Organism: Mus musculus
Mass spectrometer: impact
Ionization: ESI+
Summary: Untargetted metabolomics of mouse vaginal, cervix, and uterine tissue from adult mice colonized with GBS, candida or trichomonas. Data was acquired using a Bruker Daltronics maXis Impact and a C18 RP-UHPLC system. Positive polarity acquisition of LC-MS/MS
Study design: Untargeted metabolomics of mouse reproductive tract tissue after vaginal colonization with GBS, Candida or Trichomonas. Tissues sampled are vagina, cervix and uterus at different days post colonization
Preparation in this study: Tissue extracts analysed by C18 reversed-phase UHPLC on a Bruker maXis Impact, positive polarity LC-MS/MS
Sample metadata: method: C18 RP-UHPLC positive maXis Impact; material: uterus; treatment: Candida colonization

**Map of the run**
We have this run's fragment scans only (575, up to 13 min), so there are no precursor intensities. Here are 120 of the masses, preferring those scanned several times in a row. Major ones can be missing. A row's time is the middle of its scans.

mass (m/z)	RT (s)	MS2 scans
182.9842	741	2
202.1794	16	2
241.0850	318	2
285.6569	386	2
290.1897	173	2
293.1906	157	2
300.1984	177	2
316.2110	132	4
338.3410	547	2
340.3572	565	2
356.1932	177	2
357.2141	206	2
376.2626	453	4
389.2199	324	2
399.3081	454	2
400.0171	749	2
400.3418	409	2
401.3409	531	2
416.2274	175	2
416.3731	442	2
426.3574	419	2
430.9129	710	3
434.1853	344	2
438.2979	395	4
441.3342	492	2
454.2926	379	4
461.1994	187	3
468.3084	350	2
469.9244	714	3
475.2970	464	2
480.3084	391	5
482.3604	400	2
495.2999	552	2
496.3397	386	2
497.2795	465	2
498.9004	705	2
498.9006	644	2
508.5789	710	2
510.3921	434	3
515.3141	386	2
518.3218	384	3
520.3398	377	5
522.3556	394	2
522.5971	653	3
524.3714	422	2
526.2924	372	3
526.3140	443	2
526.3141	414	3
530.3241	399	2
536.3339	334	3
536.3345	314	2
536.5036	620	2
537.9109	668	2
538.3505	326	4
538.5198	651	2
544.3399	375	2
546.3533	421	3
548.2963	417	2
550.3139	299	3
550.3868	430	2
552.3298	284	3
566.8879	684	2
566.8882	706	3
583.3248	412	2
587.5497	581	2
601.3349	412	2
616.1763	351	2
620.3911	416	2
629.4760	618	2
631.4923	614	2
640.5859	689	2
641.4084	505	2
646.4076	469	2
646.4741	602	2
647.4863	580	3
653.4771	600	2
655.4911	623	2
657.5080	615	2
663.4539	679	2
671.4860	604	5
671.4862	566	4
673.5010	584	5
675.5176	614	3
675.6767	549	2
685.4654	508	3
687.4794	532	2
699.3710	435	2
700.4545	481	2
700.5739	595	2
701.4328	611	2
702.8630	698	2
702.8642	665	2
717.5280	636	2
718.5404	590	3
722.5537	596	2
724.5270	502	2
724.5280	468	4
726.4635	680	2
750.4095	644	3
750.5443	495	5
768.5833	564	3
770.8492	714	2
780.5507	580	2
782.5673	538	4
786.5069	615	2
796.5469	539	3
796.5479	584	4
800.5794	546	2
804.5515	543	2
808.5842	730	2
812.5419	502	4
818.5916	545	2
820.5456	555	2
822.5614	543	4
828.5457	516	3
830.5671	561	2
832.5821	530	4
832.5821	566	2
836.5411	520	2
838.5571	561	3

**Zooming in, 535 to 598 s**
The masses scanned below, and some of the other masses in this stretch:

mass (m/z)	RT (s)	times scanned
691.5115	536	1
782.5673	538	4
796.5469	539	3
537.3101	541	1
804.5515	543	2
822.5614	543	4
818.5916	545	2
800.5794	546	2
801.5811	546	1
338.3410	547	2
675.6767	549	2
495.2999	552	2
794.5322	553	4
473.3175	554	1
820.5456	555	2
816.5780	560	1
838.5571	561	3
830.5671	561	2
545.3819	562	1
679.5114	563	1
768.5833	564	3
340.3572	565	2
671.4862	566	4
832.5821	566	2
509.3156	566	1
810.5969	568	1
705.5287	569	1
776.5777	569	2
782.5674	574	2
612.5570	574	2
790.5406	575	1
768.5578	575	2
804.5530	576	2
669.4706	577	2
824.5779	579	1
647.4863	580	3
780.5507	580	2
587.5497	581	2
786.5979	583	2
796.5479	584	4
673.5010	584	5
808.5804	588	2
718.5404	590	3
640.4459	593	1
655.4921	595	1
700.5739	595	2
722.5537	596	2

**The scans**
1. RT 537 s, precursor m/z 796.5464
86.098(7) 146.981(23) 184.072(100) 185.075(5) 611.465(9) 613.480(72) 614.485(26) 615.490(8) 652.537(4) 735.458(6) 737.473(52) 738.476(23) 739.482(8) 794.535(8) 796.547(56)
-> Best ion formula, uncertain: C42H80NNaO9P+.
Peak assignments:
- 796.547 C42H80NNaO9P+ precursor
- 737.473 C39H71NaO9P+ (loss of C3H9N)
- 652.537 C37H76NNaO4P+ (loss of C5H4O5)
- 146.981 C2H5NaO4P+

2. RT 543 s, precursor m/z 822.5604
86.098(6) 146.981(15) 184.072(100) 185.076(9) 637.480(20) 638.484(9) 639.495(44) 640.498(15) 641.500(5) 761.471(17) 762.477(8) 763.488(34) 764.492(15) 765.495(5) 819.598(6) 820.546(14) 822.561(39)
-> Composition C44H82NNaO9P+; not identified further. Another ion of the same compound would help confirm this.
Peak assignments:
- 822.561 C44H82NNaO9P+ precursor
- 763.488 C41H73NaO9P+ (loss of C3H9N)
- 146.981 C2H5NaO4P+

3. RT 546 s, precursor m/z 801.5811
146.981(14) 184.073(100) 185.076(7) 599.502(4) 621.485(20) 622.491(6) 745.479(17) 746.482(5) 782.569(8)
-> Tentatively the lipid PC 36:3;O (C44H82NO9P, [M+H]+). The selected precursor is its M+1 isotope peak.

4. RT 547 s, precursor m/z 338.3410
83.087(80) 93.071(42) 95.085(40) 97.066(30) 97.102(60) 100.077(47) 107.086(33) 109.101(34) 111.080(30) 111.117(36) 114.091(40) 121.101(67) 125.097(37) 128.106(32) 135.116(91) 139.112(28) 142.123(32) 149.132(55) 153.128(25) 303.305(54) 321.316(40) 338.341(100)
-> Ion C22H44NO+, likely [M+H]+ of C22H43NO; structure open. Class: Fatty Acyls.
Peak assignments:
- 338.341 C22H44NO+ precursor
- 321.316 C22H41O+ (loss of NH3)
- 303.305 C22H39+ (loss of H2O + NH3)
- 153.128 C10H17O+ (loss of C12H27N)
- 149.132 C11H17+
- 142.123 C8H16NO+ (loss of C14H28)
- 139.112 C9H15O+ (loss of C13H29N)
- 135.116 C10H15+
- 128.106 C7H14NO+
- 125.097 C8H13O+
- 121.101 C9H13+
- 114.091 C6H12NO+
- 111.117 C8H15+
- 111.080 C7H11O+
- 109.101 C8H13+
- 107.086 C8H11+
- 97.102 C7H13+
- 95.085 C7H11+
- 93.071 C7H9+

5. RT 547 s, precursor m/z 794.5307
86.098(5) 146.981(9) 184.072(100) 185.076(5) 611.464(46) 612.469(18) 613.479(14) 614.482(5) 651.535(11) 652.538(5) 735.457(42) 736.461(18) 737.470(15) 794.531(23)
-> Best ion formula, uncertain: C42H78NNaO9P+. This spectrum alone may not be enough to confirm it.
Peak assignments:
- 794.531 C42H78NNaO9P+ precursor
- 737.470 C39H71NaO9P+ (loss of C3H7N)
- 735.457 C39H69NaO9P+ (loss of C3H9N)
- 651.535 C39H74NO4P+•
- 146.981 C2H5NaO4P+

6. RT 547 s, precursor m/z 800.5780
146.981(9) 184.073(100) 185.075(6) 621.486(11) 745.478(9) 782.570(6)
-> Tentatively the lipid PC 36:3;O (C44H82NO9P, [M+H]+).
Peak assignments:
- 782.570 C44H81NO8P+ (loss of H2O)

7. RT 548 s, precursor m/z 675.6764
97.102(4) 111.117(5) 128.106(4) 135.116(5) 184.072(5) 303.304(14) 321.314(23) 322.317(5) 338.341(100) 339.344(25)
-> Comes out with scan 4, and the two masses fit one molecule, C22H43NO, as [M+H]+ there and [2M+H]+ here. So this ion is probably C44H87N2O2+.
Peak assignments:
- 338.341 C22H44NO+
- 321.314 C22H41O+
- 303.304 C22H39+
- 135.116 C10H15+
- 128.106 C7H14NO+
- 111.117 C8H15+
- 97.102 C7H13+

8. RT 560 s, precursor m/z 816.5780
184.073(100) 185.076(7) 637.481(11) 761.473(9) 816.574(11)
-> Best ion formula, uncertain: C44H83NO10P+.

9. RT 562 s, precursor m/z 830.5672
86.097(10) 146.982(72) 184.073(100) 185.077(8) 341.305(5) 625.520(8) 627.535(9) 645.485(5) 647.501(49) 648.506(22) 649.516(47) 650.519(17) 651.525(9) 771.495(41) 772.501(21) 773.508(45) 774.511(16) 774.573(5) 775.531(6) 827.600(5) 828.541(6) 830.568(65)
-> Composition C46H82NNaO8P+; not identified further.
Peak assignments:
- 830.568 C46H82NNaO8P+ precursor
- 773.508 C43H75NaO8P+ (loss of C3H7N)
- 772.501 C43H74NaO8P+•
- 771.495 C43H73NaO8P+ (loss of C3H9N)
- 627.535 C41H71O4+
- 341.305 C21H41O3+
- 146.982 C2H5NaO4P+
- 86.097 C5H12N+

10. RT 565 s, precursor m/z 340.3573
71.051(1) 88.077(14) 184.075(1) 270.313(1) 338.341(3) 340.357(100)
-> Composition C22H46NO+; not identified further. A better scan would help confirm this.

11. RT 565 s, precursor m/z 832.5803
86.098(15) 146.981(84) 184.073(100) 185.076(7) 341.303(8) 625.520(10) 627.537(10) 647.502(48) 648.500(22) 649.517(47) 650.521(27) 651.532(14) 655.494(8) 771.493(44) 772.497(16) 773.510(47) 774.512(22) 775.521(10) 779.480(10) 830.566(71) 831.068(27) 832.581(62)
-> Best ion formula, uncertain: C46H84NNaO8P+. Class: Glycerophospholipids. A better scan would help confirm this.
Peak assignments:
- 832.581 C46H84NNaO8P+ precursor
- 775.521 C43H77NaO8P+ (loss of C3H7N)
- 773.510 C43H75NaO8P+ (loss of C3H9N)
- 627.537 C44H69NO+•
- 146.981 C2H5NaO4P+

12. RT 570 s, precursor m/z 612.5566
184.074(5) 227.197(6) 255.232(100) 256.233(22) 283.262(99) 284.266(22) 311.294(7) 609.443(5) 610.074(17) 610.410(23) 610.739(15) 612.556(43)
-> Ion C37H74NO5+, likely [M]+ of C37H74NO5; structure open. A better scan would help confirm this.
Candidates for C37H74NO5 [M]+, with the chance of each:
- 0.15 CCCCCCCCCCCCCCCC(=O)OCC[N+](C)(CCO)CCOC(=O)CCCCCCCCCCCCC (in silico)
- 0.85 something else
Peak assignments:
- 612.556 C37H74NO5+ precursor
- 311.294 C20H39O2+
- 283.262 C18H35O2+
- 255.232 C16H31O2+

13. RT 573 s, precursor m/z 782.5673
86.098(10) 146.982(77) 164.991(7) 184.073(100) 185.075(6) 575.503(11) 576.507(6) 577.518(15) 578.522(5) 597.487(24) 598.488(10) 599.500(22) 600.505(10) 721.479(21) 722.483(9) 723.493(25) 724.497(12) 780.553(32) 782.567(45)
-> Best ion formula, uncertain: C42H82NNaO8P+. Class: Glycerophospholipids.
Peak assignments:
- 782.567 C42H82NNaO8P+ precursor
- 723.493 C39H73NaO8P+ (loss of C3H9N)
- 577.518 C37H69O4+
- 575.503 C37H67O4+
- 164.991 C2H7NaO5P+
- 146.982 C2H5NaO4P+

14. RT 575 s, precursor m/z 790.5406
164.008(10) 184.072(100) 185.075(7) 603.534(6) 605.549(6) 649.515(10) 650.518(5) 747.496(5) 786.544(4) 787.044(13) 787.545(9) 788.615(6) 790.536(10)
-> Best ion formula, uncertain: C45H77NO8P+. A better scan would help confirm this.
Peak assignments:
- 790.536 C45H77NO8P+ precursor
- 747.496 C43H72O8P+ (loss of C2H5N)
- 605.549 C39H73O4+ (loss of C6H4NO4P)
- 603.534 C39H71O4+ (loss of C6H6NO4P)

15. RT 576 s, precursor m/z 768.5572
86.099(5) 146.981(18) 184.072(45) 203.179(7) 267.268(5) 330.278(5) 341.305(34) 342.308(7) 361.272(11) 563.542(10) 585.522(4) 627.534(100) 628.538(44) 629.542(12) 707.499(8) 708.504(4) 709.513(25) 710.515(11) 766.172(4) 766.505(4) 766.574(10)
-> Composition C43H79NO8P+; not identified further. Class: Glycerophospholipids. A better scan would help confirm this.
Peak assignments:
- 709.513 C41H74O7P+ (loss of C2H5NO)
- 707.499 C41H72O7P+ (loss of C2H7NO)
- 627.534 C41H71O4+ (loss of C2H8NO4P)
- 585.522 C39H69O3+ (loss of C4H10NO5P)
- 361.272 C23H37O3+
- 341.305 C21H41O3+
- 330.278 C22H36NO+
- 267.268 C18H35O+
- 203.179 C15H23+

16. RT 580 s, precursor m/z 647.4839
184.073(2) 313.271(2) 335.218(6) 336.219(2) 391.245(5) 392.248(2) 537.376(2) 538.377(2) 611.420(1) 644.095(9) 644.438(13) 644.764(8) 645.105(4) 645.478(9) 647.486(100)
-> Best ion formula, uncertain: C37H68NaO7+. A better scan would help confirm this.

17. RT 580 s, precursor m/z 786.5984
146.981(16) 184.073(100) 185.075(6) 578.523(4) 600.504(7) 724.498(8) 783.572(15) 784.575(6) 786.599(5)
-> Composition C44H85NO8P+; not identified further. Class: Glycerophospholipids.

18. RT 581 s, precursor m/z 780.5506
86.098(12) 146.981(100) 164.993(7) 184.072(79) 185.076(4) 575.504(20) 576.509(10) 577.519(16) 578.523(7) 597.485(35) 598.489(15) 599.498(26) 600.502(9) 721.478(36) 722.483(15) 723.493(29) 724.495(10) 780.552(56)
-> Tentatively the lipid PC 34:2 (C42H80NO8P, [M+Na]+).
Peak assignments:
- 780.552 C42H80NNaO8P+ precursor
- 723.493 C39H73NaO8P+ (loss of C3H7N)
- 721.478 C39H71NaO8P+ (loss of C3H9N)
- 599.498 C37H68NaO4+ (loss of C5H12NO4P)
- 577.519 C37H69O4+
- 575.504 C37H67O4+
- 164.993 C2H7NaO5P+
- 146.981 C2H5NaO4P+

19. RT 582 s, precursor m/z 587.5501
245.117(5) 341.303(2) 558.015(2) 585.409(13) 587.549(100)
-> Likely inorganic or metal-containing ion. A better scan would help confirm this.

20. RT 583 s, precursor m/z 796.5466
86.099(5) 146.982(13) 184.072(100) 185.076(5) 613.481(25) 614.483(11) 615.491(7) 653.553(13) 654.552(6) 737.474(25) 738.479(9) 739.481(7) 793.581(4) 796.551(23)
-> Best ion formula, uncertain: C42H80NNaO9P+.
Peak assignments:
- 796.551 C42H80NNaO9P+ precursor
- 737.474 C39H71NaO9P+ (loss of C3H9N)
- 615.491 C39H68O3P+
- 146.982 C2H5NaO4P+

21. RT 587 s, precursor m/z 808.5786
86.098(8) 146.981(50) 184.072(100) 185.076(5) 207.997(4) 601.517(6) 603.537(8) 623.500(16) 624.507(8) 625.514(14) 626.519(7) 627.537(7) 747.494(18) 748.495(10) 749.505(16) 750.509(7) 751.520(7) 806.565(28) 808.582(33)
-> Tentatively the lipid PC 38:6 (C46H80NO8P, [M+H]+). The selected precursor is its M+2 isotope peak.

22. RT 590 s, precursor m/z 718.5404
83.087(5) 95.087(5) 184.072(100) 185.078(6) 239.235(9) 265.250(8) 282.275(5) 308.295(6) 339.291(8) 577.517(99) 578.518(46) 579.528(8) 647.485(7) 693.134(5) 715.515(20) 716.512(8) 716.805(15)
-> Composition C39H77NO8P+; not identified further. Class: Glycerophospholipids.
Peak assignments:
- 577.517 C37H69O4+ (loss of C2H8NO4P)

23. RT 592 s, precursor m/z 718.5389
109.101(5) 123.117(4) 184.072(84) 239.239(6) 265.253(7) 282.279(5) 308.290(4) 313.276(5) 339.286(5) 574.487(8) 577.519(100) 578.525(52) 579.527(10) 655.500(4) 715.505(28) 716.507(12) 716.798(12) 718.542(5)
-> Composition C39H77NO8P+; not identified further. Class: Glycerophospholipids.
Peak assignments:
- 718.542 C39H77NO8P+ precursor
- 578.525 C33H73NO4P+ (loss of C6H4O4)
- 577.519 C37H69O4+ (loss of C2H8NO4P)
- 282.279 C18H36NO+
- 265.253 C18H33O+
- 123.117 C9H15+
- 109.101 C8H13+

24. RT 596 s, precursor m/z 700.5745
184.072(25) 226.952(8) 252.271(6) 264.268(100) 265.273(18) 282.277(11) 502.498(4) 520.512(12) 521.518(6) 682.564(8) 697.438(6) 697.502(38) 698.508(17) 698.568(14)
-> The fragments point to hexosylceramide: HexCer 18:1;O2/16:0, C40H77NO8, [M+H]+. Double-bond positions are not determined.
Peak assignments:
- 502.498 C34H64NO+ (loss of C6H14O7)
- 264.268 C18H34N+

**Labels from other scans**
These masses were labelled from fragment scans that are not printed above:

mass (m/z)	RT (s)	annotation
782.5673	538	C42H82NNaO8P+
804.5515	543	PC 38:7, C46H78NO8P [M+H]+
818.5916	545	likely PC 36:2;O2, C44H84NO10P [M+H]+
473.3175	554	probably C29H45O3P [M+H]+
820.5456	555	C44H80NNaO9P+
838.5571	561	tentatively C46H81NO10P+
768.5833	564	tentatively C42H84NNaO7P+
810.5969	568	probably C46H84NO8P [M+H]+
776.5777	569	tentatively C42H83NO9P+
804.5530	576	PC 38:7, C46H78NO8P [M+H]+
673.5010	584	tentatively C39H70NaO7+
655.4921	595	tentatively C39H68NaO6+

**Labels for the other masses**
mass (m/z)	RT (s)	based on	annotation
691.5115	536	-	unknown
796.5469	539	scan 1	tentatively C42H80NNaO9P+
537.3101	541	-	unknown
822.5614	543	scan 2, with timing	probably [M+Na]+ of the molecule that gives 800.5794 (tentatively PC 36:3;O)
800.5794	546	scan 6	tentatively PC 36:3;O, C44H82NO9P [M+H]+
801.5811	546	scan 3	perhaps an isotope peak of C44H83NO9P+
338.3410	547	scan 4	probably C22H43NO [M+H]+
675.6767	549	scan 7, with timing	probably [2M+H]+ of the molecule that gives 338.3410 (C22H43NO)
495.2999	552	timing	probably [M+Na]+ of the molecule that gives 473.3175 (C29H45O3P)
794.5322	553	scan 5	tentatively C42H78NNaO9P+
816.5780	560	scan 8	tentatively C44H83NO10P+
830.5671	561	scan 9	C46H82NNaO8P+
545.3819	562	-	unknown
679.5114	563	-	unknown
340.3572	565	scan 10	probably C22H46NO+
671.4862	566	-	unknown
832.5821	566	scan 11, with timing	probably [M+Na]+ of the molecule that gives 810.5969 (C46H84NO8P)
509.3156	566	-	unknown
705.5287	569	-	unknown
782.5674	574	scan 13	tentatively C42H82NNaO8P+
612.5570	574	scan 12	probably C37H74NO5 [M]+
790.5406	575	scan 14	tentatively C45H77NO8P+
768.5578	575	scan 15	probably C43H79NO8P+
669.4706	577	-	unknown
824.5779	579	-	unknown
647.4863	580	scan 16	tentatively C37H68NaO7+
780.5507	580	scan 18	tentatively PC 34:2, C42H80NO8P [M+Na]+
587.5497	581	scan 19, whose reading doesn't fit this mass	unknown
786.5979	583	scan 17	C44H85NO8P+
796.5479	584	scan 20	tentatively C42H80NNaO9P+
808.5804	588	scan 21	perhaps an isotope peak of C46H81NO8P+
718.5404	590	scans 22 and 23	C39H77NO8P+
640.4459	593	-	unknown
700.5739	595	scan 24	HexCer 18:1;O2/16:0, C40H77NO8 [M+H]+
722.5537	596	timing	probably [M+Na]+ of the molecule that gives 700.5739 (HexCer 18:1;O2/16:0)

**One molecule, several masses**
- At 546 s, 2 masses probably come from one molecule, tentatively PC 36:3;O (C44H82NO9P): 800.5794 [M+H]+ and 822.5614 [M+Na]+.
- At 547 s, 2 masses probably come from one molecule, C22H43NO: 338.3410 [M+H]+ and 675.6767 [2M+H]+.
- At 554 s, 2 masses probably come from one molecule, C29H45O3P: 473.3175 [M+H]+ and 495.2999 [M+Na]+.
- At 568 s, 2 masses probably come from one molecule, C46H84NO8P: 810.5969 [M+H]+ and 832.5821 [M+Na]+.
- At 595 s, 2 masses probably come from one molecule, HexCer 18:1;O2/16:0 (C40H77NO8): 700.5739 [M+H]+ and 722.5537 [M+Na]+.